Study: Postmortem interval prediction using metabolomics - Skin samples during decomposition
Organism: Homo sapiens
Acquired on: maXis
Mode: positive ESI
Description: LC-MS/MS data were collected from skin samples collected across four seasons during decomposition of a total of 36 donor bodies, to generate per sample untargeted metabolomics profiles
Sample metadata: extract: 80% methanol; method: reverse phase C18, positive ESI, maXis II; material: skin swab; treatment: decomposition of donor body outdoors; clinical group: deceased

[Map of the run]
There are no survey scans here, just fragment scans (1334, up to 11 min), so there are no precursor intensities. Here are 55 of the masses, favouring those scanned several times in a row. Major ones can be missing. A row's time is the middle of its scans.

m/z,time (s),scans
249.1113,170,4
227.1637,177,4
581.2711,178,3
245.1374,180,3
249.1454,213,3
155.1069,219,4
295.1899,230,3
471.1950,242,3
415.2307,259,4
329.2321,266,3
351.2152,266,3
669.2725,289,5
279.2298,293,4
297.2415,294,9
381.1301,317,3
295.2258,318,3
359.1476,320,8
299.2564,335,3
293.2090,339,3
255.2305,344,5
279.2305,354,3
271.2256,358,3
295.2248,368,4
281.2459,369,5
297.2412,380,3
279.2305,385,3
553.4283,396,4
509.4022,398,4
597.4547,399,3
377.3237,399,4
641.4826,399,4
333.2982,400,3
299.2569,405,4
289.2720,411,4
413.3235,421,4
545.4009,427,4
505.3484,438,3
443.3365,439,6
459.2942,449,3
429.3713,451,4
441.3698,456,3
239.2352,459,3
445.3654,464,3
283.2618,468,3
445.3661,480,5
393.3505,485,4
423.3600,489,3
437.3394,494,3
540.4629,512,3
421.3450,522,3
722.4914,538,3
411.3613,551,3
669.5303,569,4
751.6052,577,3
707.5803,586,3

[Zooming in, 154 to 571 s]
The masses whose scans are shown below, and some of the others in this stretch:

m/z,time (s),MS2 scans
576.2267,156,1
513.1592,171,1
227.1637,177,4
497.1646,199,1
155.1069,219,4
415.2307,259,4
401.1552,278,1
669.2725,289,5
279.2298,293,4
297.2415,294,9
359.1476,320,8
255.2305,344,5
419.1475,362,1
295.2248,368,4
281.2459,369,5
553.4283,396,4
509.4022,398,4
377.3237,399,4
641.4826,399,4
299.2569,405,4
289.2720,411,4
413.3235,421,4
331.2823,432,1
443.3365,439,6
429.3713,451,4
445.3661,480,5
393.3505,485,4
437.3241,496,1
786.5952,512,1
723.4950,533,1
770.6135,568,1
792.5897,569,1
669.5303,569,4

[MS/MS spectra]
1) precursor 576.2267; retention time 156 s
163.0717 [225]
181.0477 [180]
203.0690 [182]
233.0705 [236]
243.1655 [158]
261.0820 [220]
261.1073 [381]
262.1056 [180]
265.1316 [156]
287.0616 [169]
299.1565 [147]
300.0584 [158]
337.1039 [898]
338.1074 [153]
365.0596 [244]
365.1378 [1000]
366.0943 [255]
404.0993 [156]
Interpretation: Best ion formula, uncertain: C31H36NaO9+. The selected precursor is its M+1 isotope peak.

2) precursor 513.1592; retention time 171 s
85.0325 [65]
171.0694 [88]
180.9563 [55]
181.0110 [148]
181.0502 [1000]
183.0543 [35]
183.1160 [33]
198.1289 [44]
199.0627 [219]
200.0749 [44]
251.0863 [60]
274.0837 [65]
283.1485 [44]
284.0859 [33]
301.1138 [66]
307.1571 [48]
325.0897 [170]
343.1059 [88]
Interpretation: Ion C23H29O13+, likely [M+H]+ of C23H28O13; structure open.
Candidates for C23H28O13 [M+H]+, with the chance of each: COc1cc(C(=O)OCC2OC(Oc3cc(O)c(OC)c(OC)c3)C(O)C(O)C2O)cc(OC)c1O (29%); COc1cc(O)cc(OC)c1OC1OC(COC(=O)c2c(OC)cc(O)cc2OC)C(O)C(O)C1O (11%); COc1cc(C(=O)OCC2OC(Oc3c(OC)cc(O)cc3OC)C(O)C(O)C2O)cc(OC)c1O (9%); something else (51%)
Peak assignments: 343.1059 C15H19O9+; 325.0897 C15H17O8+; 307.1571 C17H23O5+; 301.1138 C10H21O10+; 251.0863 C20H11+; 181.0502 C9H9O4+

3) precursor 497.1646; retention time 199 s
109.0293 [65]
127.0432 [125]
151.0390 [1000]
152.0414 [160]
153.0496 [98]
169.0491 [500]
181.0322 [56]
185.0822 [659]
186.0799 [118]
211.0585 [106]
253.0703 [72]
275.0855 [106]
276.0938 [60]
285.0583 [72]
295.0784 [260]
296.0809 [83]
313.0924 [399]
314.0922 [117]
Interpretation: Ion C23H29O12+, likely [M+H]+ of C23H28O12; structure open.
Candidates for C23H28O12 [M+H]+, with the chance of each: COc1cc(C(=O)OCC2OC(Oc3cc(OC)c(OC)c(OC)c3)C(O)C(O)C2O)ccc1O (52%); something else (48%)
Peak assignments: 313.0924 C14H17O8+; 295.0784 C14H15O7+; 285.0583 C12H13O8+; 253.0703 C12H13O6+; 211.0585 C10H11O5+; 185.0822 C9H13O4+; 169.0491 C8H9O4+; 151.0390 C8H7O3+; 109.0293 C6H5O2+

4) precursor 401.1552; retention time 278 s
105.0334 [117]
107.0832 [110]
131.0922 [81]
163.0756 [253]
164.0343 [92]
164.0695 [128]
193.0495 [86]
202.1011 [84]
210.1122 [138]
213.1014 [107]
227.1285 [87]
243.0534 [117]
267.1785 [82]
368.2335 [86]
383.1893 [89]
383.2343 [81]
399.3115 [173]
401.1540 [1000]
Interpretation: Best ion formula, uncertain: C20H26NaO7+.

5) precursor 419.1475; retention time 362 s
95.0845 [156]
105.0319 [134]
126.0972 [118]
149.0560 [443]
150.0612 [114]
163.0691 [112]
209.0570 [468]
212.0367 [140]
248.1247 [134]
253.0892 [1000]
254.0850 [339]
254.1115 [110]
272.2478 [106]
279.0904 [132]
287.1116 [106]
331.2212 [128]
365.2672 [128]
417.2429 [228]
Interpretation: No confident formula. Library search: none.

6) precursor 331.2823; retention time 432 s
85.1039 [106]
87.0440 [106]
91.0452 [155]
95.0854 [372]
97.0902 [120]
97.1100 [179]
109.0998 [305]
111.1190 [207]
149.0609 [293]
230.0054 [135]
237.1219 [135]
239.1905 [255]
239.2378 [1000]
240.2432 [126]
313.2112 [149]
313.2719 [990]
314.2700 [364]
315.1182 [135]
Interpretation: Ion C19H39O4+, likely [M+H]+ of C19H38O4; structure open. Likely class: Glycerolipids.
Peak assignments: 313.2719 C19H37O3+; 239.2378 C16H31O+; 109.0998 C8H13+; 95.0854 C7H11+; 87.0440 C4H7O2+

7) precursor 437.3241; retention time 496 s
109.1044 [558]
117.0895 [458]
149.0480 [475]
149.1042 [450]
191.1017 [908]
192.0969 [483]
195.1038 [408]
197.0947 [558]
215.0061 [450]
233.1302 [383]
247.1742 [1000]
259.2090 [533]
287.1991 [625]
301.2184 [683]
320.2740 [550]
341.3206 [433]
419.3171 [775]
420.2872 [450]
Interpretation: Losses from the precursor: H2O to 419.3171. No confident formula. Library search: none.

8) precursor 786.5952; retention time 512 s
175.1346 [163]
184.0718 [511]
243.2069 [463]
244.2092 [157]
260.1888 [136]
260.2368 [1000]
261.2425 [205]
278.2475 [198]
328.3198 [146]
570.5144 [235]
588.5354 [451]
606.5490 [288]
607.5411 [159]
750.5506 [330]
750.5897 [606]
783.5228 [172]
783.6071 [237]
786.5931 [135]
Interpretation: Level 3: PC 36:2 | C44H84NO8P | [M+H]+.
Peak assignments: 786.5931 C44H85NO8P+ (precursor); 606.5490 C38H72NO4+; 588.5354 C38H70NO3+; 328.3198 C20H42NO2+; 278.2475 C18H32NO+; 260.2368 C18H30N+; 184.0718 C5H15NO4P+; 175.1346 C9H19O3+

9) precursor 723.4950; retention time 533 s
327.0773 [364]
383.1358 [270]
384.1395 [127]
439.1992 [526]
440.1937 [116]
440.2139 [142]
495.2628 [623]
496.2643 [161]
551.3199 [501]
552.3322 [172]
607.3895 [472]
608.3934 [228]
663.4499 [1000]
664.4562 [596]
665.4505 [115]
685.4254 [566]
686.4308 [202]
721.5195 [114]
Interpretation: Best ion formula, uncertain: C39H73NaO8P+. This ion alone may not settle the call. Much of the strong signal is not assigned to this ion.

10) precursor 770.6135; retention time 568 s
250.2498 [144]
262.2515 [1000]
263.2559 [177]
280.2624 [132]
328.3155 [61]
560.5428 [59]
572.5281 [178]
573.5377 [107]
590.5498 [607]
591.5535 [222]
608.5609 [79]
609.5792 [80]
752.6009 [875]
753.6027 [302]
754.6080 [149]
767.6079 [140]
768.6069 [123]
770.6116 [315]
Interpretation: Ion C44H84NO9+, likely [M+H]+ of C44H83NO9; structure open.
Peak assignments: 770.6116 C44H84NO9+ (precursor); 752.6009 C44H82NO8+; 609.5792 C39H77O4+; 608.5609 C38H74NO4+; 590.5498 C38H72NO3+; 573.5377 C42H69+; 572.5281 C34H70NO5+; 560.5428 C37H70NO2+; 280.2624 C18H34NO+; 262.2515 C18H32N+

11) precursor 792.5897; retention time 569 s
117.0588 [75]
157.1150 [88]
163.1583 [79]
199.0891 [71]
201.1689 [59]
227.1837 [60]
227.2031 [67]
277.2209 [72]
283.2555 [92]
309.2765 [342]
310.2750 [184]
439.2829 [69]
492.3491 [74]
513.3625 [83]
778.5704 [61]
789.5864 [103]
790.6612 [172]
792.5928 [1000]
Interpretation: Elutes with scan 10, and together they fit one molecule, C44H83NO9, as [M+H]+ there and [M+Na]+ here. A weak lead: HexCer 38:2;O3, C44H83NO9, [M+Na]+. This ion alone may not settle the call.
Peak assignments: 792.5928 C44H83NNaO9+ (precursor); 492.3491 C25H50NO8+; 227.2031 C14H27O2+

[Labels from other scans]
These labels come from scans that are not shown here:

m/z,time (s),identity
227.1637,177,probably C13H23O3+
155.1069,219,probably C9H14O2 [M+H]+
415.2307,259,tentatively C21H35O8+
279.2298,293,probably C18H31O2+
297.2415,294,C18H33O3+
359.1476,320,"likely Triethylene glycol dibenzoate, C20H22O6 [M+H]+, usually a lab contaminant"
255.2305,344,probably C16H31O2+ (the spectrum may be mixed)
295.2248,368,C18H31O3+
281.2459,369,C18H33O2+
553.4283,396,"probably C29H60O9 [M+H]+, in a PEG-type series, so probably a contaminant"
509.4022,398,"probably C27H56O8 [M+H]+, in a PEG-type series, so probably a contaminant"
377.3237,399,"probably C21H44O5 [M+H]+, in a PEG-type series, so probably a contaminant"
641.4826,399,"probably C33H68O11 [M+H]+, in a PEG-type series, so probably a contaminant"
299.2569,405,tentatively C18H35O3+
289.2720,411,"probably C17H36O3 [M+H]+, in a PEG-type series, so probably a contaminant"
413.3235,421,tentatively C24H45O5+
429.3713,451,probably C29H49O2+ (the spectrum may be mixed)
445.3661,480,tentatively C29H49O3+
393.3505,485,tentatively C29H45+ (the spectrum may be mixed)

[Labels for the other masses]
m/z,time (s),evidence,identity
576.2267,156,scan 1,perhaps an isotope peak of C31H36NaO9+
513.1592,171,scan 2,probably C23H28O13 [M+H]+
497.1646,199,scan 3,probably C23H28O12 [M+H]+
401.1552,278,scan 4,tentatively C20H26NaO7+
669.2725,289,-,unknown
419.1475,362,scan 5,unknown
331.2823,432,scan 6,probably C19H38O4 [M+H]+
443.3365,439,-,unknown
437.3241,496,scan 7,unknown
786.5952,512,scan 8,"PC 36:2, C44H84NO8P [M+H]+"
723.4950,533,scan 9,tentatively C39H73NaO8P+ (the spectrum may be mixed)
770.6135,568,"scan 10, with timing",probably [M+H]+ of the molecule that gives 792.5897 (tentatively HexCer 38:2;O3)
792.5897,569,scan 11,"tentatively HexCer 38:2;O3, C44H83NO9 [M+Na]+"
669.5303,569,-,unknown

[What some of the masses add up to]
- At 569 s, 2 masses probably come from one molecule, tentatively HexCer 38:2;O3 (C44H83NO9): 792.5897 [M+Na]+ and 770.6135 [M+H]+.